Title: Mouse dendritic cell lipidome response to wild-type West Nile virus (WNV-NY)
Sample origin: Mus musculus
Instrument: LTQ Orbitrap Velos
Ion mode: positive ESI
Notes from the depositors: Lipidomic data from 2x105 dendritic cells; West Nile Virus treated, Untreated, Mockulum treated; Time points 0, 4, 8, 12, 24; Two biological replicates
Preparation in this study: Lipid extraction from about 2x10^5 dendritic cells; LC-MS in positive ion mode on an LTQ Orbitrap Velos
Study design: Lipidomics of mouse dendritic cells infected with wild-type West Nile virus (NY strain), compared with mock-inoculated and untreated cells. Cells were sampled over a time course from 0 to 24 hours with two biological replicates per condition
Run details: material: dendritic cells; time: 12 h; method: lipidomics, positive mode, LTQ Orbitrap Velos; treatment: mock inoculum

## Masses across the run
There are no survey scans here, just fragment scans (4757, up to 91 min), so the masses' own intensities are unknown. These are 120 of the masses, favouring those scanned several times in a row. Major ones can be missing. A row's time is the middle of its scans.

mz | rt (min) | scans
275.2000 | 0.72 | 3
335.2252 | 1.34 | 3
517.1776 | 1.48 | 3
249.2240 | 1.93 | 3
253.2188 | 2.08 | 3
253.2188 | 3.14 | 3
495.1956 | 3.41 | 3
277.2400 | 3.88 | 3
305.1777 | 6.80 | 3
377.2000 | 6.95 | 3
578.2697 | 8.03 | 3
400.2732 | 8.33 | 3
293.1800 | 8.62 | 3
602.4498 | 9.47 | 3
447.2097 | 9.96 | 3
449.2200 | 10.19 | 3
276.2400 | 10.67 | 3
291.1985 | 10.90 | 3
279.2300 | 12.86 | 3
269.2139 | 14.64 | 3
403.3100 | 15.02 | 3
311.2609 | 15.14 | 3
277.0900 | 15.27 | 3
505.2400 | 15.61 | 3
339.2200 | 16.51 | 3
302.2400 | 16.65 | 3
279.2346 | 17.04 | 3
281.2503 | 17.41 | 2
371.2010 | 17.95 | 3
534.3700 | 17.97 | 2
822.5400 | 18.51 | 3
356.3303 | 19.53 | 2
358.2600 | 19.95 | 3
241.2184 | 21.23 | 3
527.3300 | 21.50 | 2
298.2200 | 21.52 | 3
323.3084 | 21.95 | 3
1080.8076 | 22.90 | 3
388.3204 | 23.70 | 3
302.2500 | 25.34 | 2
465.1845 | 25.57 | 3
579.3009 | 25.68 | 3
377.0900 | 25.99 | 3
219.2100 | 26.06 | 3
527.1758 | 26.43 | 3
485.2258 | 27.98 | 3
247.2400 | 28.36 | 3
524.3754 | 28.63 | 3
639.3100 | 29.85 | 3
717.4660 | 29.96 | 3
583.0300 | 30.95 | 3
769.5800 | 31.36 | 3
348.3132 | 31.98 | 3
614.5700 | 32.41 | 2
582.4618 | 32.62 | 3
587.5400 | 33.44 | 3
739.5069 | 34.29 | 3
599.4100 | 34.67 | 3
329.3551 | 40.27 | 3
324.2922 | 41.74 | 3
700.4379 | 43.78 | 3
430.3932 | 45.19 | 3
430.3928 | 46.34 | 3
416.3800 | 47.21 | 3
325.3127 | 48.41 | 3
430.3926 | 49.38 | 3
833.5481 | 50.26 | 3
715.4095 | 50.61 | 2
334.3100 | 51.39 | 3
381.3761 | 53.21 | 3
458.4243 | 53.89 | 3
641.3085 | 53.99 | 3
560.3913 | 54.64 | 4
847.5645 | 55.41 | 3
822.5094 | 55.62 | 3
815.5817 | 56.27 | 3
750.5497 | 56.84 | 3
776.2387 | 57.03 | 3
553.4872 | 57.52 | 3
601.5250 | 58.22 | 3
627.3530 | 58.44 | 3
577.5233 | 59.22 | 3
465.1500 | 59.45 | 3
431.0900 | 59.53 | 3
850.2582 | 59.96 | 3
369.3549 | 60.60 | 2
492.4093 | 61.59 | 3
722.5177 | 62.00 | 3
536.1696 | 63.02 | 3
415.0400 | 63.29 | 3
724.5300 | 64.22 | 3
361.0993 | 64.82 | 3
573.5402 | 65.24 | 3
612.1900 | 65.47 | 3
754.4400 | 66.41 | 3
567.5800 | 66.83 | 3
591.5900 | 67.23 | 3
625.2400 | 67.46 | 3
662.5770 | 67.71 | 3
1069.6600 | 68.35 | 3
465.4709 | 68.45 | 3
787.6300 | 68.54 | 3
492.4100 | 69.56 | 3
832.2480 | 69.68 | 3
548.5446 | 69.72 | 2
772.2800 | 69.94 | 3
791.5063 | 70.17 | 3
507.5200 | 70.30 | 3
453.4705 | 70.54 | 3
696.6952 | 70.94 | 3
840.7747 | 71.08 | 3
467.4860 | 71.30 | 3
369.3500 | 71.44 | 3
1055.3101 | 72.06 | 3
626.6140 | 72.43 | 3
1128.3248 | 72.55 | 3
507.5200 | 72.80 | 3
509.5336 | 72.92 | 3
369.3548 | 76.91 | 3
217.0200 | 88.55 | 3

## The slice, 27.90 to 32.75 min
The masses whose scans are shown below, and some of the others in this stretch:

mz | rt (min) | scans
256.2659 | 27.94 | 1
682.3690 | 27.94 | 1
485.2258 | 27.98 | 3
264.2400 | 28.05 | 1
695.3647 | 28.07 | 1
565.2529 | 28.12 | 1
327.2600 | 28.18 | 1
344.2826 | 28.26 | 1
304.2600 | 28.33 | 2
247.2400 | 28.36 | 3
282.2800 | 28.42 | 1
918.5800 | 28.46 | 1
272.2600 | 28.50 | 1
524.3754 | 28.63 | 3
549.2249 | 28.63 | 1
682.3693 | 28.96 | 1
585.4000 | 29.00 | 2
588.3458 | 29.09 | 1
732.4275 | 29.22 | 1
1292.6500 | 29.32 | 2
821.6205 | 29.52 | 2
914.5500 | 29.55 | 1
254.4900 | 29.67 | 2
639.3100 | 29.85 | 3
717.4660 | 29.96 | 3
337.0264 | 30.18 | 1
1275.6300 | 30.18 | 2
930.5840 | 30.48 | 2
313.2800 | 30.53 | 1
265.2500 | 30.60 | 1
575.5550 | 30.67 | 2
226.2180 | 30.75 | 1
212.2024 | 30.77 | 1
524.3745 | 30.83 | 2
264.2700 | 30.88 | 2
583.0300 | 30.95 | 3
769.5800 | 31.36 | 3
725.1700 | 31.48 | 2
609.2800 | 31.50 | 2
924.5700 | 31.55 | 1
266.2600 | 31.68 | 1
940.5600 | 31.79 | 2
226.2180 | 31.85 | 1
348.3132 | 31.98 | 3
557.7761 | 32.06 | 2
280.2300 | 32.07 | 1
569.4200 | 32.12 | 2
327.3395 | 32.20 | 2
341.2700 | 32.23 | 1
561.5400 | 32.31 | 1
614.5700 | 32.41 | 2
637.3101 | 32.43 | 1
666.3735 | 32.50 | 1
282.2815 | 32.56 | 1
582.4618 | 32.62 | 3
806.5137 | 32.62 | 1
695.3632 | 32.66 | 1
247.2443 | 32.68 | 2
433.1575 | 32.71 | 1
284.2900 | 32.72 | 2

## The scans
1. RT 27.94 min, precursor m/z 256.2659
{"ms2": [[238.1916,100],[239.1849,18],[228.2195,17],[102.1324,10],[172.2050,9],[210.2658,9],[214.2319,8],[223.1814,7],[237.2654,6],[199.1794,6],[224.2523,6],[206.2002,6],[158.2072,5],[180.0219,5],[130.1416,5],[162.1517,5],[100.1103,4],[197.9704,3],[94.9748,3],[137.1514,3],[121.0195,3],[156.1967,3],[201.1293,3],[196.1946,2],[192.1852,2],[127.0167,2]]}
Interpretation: Best ion formula, uncertain: C16H34NO+.

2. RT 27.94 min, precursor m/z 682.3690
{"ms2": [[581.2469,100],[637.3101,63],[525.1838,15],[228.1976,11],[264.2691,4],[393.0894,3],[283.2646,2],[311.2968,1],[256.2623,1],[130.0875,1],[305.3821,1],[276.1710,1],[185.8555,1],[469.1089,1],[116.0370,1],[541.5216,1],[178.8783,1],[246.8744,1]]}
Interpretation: Losses from the precursor: C2H7N to 637.3101. Ranked ion formulas (unconfirmed): C31H56NO15+ 0.33. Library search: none.

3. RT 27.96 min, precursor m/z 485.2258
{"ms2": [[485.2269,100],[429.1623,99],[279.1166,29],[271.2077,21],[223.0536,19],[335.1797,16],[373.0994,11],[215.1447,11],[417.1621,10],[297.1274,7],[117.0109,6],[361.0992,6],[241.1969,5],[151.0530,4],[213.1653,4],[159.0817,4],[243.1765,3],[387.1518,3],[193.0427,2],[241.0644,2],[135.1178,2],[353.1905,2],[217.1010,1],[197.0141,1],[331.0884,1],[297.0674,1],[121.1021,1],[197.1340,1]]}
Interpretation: Losses from the precursor: C4H8 to 429.1623. Ranked ion formulas (unconfirmed): C24H39O6P2+ 0.37. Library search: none.

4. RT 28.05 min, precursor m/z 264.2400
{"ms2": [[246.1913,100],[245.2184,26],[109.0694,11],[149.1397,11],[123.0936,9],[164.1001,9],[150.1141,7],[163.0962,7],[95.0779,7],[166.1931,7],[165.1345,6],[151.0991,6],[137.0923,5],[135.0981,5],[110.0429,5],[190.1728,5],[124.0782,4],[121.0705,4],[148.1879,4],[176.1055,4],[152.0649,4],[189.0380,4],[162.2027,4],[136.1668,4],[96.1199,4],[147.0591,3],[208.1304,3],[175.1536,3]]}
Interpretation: No formula scored well. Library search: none.

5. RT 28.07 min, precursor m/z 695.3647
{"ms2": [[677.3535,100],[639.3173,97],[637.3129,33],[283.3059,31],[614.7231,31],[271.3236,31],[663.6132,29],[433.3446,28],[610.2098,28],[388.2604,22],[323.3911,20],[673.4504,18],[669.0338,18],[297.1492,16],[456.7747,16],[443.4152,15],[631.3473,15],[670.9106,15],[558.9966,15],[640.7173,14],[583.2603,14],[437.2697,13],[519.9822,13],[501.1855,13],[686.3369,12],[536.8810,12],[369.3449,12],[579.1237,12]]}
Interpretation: Losses from the precursor: H2O to 677.3535, CH2O2 + H2O to 631.3473. Ranked ion formulas (unconfirmed): C31H55N2O15+ 0.15. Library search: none.

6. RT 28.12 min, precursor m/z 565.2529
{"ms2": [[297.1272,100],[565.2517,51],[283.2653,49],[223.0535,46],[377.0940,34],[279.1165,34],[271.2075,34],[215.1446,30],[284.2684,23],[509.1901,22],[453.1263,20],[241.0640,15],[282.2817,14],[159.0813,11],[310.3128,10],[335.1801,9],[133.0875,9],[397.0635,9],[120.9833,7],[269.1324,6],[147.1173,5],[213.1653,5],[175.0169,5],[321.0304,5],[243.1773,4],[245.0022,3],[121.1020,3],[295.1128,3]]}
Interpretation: Losses from the precursor: C4H8 to 509.1901. Fragments with one fitting formula: 133.0875 C6H13O3+. No formula scored well. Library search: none.

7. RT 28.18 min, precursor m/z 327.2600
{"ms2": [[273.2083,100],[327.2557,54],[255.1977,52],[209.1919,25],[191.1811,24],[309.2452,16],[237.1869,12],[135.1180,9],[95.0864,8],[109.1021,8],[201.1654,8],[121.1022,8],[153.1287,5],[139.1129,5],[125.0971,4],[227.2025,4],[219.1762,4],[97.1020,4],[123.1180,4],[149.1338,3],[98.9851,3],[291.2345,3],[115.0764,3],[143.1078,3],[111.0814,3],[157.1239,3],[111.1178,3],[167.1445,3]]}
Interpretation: Fragments with one fitting formula: 121.1022 C9H13+, 109.1021 C8H13+, 95.0864 C7H11+. No formula scored well. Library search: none.

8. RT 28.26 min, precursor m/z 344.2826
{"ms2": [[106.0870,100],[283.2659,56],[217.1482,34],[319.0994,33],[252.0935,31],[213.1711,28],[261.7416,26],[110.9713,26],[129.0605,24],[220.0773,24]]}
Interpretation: Best ion formula, uncertain: C19H38NO4+.

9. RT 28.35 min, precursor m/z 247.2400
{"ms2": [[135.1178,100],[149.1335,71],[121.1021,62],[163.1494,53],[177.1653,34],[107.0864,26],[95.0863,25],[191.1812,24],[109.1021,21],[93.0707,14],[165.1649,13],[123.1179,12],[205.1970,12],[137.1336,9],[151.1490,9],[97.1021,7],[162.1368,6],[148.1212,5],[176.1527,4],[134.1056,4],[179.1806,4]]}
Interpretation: Fragments with one fitting formula: 97.1021 C7H13+. No formula scored well. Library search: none.

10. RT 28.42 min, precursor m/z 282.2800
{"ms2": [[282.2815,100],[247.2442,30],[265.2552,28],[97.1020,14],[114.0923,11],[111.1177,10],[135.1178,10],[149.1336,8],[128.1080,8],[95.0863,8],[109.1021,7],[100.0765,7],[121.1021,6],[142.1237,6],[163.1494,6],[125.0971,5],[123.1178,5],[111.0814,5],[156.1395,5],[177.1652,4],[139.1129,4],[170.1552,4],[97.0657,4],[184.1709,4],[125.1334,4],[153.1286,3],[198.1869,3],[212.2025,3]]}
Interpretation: Tentatively the lipid FA 18:1 amide (C18H35NO, [M+H]+).
Peaks:
  95.0863 C7H11+ (loss of C11H25NO)
  97.0657 C6H9O+ (loss of C12H27N)
  97.1020 C7H13+ (loss of C11H23NO)
  100.0765 C5H10NO+ (loss of C13H26)
  109.1021 C8H13+ (loss of C10H23NO)
  111.0814 C7H11O+ (loss of C11H25N)
  111.1177 C8H15+ (loss of C10H21NO)
  114.0923 C6H12NO+ (loss of C12H24)
  121.1021 C9H13+
  123.1178 C9H15+ (loss of C9H21NO)
  125.0971 C8H13O+ (loss of C10H23N)
  125.1334 C9H17+ (loss of C9H19NO)
  128.1080 C7H14NO+ (loss of C11H22)
  135.1178 C10H15+
  139.1129 C9H15O+ (loss of C9H21N)
  142.1237 C8H16NO+ (loss of C10H20)
  149.1336 C11H17+
  153.1286 C10H17O+ (loss of C8H19N)
  156.1395 C9H18NO+ (loss of C9H18)
  170.1552 C10H20NO+ (loss of C8H16)
  184.1709 C11H22NO+ (loss of C7H14)
  198.1869 C12H24NO+ (loss of C6H12)
  212.2025 C13H26NO+ (loss of C5H10)
  247.2442 C18H31+ (loss of H2O + NH3)
  265.2552 C18H33O+ (loss of NH3)
  282.2815 precursor

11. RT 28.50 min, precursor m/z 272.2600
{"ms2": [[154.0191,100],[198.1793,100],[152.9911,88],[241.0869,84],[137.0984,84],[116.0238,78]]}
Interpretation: Best ion formula, uncertain: C16H34NO2+. This scan alone may not settle the call.

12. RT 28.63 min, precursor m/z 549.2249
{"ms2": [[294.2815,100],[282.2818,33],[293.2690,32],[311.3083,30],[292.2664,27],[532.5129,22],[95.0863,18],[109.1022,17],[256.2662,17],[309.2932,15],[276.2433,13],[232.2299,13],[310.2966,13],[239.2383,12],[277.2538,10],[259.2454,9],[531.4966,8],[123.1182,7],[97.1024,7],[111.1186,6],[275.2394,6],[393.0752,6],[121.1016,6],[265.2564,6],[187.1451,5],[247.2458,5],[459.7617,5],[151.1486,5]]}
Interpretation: Fragments with one fitting formula: 123.1182 C9H15+, 121.1016 C9H13+, 109.1022 C8H13+, 97.1024 C7H13+, 95.0863 C7H11+. No formula scored well. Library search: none.

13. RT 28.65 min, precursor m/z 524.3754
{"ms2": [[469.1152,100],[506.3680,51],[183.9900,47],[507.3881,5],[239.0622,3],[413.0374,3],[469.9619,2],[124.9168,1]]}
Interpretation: Best ion formula, uncertain: C26H55NO7P+. Some main peaks are unassigned, so the spectrum may be mixed.

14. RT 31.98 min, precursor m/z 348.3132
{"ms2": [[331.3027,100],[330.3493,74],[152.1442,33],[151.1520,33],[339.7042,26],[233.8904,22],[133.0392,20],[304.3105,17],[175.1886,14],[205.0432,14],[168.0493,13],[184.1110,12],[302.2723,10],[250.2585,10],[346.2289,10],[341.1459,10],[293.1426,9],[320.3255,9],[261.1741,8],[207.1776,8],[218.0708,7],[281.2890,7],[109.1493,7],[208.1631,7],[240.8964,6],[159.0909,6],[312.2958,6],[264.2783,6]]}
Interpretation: No formula scored well. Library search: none.

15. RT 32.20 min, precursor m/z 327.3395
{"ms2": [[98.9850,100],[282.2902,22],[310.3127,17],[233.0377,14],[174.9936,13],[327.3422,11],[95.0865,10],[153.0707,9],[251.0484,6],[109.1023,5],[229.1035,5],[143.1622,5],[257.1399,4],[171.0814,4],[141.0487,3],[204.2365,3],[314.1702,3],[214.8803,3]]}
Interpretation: Best ion formula, uncertain: C20H43N2O+. This scan alone may not settle the call.

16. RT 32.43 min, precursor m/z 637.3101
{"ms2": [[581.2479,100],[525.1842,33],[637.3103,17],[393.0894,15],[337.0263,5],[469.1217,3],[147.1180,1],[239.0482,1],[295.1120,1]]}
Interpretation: Losses from the precursor: C4H8 to 581.2479. Ranked ion formulas (unconfirmed): C27H50NaO15+ 0.73. The first would be C27H50O15 as [M+Na]+. If C27H50NaO15+: assigned ions: 581.2479 C23H42NaO15+, 525.1842 C19H34NaO15+, 393.0894 C11H21O15+. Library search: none.

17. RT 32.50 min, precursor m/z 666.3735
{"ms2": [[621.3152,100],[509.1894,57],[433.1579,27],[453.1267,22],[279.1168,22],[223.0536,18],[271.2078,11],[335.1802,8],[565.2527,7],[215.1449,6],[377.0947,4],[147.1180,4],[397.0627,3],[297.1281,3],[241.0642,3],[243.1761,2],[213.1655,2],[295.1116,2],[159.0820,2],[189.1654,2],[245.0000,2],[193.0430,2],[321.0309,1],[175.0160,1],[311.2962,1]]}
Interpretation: Losses from the precursor: C2H7N to 621.3152. Ranked ion formulas (unconfirmed): C35H58NO7P2+ 0.39. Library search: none.

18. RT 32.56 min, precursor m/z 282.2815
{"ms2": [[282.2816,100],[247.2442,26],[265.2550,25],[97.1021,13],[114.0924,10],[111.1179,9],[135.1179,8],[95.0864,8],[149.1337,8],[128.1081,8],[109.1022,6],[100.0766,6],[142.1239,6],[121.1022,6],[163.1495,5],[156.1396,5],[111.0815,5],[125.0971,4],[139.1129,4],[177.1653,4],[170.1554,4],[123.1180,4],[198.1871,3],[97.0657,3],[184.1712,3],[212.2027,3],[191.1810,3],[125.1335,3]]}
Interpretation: Tentatively the lipid FA 18:1 amide (C18H35NO, [M+H]+).
Peaks:
  95.0864 C7H11+ (loss of C11H25NO)
  97.0657 C6H9O+ (loss of C12H27N)
  97.1021 C7H13+ (loss of C11H23NO)
  100.0766 C5H10NO+ (loss of C13H26)
  109.1022 C8H13+ (loss of C10H23NO)
  111.0815 C7H11O+ (loss of C11H25N)
  111.1179 C8H15+ (loss of C10H21NO)
  114.0924 C6H12NO+ (loss of C12H24)
  121.1022 C9H13+
  123.1180 C9H15+ (loss of C9H21NO)
  125.0971 C8H13O+ (loss of C10H23N)
  125.1335 C9H17+ (loss of C9H19NO)
  128.1081 C7H14NO+ (loss of C11H22)
  135.1179 C10H15+
  139.1129 C9H15O+ (loss of C9H21N)
  142.1239 C8H16NO+ (loss of C10H20)
  149.1337 C11H17+
  156.1396 C9H18NO+ (loss of C9H18)
  170.1554 C10H20NO+ (loss of C8H16)
  184.1712 C11H22NO+ (loss of C7H14)
  198.1871 C12H24NO+ (loss of C6H12)
  212.2027 C13H26NO+ (loss of C5H10)
  247.2442 C18H31+ (loss of H2O + NH3)
  265.2550 C18H33O+ (loss of NH3)
  282.2816 precursor

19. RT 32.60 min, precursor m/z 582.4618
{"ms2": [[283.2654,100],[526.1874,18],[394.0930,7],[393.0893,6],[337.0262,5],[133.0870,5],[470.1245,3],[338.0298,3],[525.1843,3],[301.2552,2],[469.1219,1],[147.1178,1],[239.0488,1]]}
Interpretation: Ranked ion formulas (unconfirmed): C30H64NO9+ 0.22. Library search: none.

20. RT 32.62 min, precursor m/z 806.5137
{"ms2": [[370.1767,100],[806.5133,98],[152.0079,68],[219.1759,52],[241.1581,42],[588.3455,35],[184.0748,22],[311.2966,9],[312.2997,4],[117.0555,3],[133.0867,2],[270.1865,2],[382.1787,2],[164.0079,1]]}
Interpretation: Tentatively CC(C)Cc1cc(Cn2c(=O)n(Cc3cc(CC(C)C)c(O)c(C(C)(C)C)c3)c(=O)n(Cc3cc(CC(C)C)c(O)c(C(C)(C)C)c3)c2=O)cc(C(C)(C)C)c1O or a related isomer (C48H69N3O6, [M+Na]+). Likely class: Benzene and substituted derivatives.
Peaks:
  152.0079 C3H3N3NaO3+
  184.0748 C10H11NNaO+
  219.1759 C15H23O+
  241.1581 C15H22NaO+
  311.2966 C20H39O2+
  370.1767 C18H25N3NaO4+
  588.3455 C33H47N3NaO5+
  806.5133 precursor

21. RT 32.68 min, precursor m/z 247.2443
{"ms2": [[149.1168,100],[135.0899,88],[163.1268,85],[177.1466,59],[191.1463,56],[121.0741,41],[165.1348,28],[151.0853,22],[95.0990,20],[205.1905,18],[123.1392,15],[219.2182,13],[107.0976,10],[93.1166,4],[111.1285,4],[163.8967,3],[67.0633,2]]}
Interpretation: Composition C18H31+; not identified further. This scan alone may not settle the call. Some main peaks are unassigned, so the spectrum may be mixed.

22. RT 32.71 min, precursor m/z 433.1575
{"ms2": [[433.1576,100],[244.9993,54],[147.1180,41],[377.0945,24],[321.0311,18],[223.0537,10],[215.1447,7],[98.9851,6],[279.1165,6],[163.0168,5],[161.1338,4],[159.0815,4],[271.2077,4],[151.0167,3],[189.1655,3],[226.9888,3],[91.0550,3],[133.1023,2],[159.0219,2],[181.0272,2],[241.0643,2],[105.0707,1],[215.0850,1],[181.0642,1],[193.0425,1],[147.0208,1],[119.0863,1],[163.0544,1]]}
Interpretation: Losses from the precursor: C4H8 to 377.0945. Fragments with one fitting formula: 161.1338 C12H17+, 147.1180 C11H15+. Ranked ion formulas (unconfirmed): C19H31O7P2+ 0.29. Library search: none.

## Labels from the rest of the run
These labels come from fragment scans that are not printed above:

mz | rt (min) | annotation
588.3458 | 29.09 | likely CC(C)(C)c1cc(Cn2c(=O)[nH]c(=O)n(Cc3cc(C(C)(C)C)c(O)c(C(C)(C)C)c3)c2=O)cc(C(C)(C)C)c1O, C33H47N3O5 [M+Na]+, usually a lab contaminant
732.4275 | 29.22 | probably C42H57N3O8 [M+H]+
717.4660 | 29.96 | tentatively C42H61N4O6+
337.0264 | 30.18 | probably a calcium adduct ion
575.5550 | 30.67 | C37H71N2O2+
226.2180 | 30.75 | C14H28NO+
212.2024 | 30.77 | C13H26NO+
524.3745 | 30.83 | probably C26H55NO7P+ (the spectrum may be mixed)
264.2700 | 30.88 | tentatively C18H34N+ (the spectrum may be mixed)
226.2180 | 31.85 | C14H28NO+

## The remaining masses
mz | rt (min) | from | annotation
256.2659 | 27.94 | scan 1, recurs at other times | tentatively C16H34NO+ (perhaps background, or a peak's tail)
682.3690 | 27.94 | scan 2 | unknown
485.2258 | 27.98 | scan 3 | unknown
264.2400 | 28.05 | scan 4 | unknown
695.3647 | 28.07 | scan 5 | unknown
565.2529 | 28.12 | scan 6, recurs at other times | unknown (perhaps background, or a peak's tail)
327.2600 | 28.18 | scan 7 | unknown
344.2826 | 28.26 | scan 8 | tentatively C19H38NO4+
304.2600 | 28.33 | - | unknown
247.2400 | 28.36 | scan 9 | unknown
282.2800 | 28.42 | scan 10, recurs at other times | tentatively FA 18:1 amide, C18H35NO [M+H]+, usually a lab contaminant (perhaps background, or a peak's tail)
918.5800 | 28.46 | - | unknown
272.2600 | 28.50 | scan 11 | tentatively C16H34NO2+
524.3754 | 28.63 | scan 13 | tentatively C26H55NO7P+ (the spectrum may be mixed)
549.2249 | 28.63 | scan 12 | unknown
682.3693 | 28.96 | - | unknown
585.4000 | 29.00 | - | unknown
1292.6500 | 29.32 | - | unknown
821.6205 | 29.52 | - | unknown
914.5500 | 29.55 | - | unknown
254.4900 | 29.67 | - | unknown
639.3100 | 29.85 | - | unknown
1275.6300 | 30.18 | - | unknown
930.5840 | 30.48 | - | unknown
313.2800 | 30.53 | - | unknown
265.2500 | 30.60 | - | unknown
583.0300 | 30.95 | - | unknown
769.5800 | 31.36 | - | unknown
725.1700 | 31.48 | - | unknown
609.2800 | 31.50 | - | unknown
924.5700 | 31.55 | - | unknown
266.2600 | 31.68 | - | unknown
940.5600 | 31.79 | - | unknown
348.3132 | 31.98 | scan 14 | unknown
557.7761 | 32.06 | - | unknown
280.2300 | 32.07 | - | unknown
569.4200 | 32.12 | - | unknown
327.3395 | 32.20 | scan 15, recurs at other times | tentatively C20H43N2O+ (perhaps background, or a peak's tail)
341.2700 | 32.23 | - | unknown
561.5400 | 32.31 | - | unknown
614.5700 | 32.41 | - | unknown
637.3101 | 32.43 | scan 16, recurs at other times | unknown (perhaps background, or a peak's tail)
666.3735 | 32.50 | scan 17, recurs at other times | unknown (perhaps background, or a peak's tail)
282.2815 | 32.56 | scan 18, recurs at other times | tentatively FA 18:1 amide, C18H35NO [M+H]+, usually a lab contaminant (perhaps background, or a peak's tail)
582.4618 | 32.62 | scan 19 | unknown
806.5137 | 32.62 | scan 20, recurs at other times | tentatively CC(C)Cc1cc(Cn2c(=O)n(Cc3cc(CC(C)C)c(O)c(C(C)(C)C)c3)c(=O)n(Cc3cc(CC(C)C)c(O)c(C(C)(C)C)c3)c2=O)cc(C(C)(C)C)c1O or an isomer, C48H69N3O6 [M+Na]+, usually a lab contaminant (perhaps background, or a peak's tail)
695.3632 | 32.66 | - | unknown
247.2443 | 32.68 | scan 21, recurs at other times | probably C18H31+ (the spectrum may be mixed) (perhaps background, or a peak's tail)
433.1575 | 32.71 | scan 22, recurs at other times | unknown (perhaps background, or a peak's tail)
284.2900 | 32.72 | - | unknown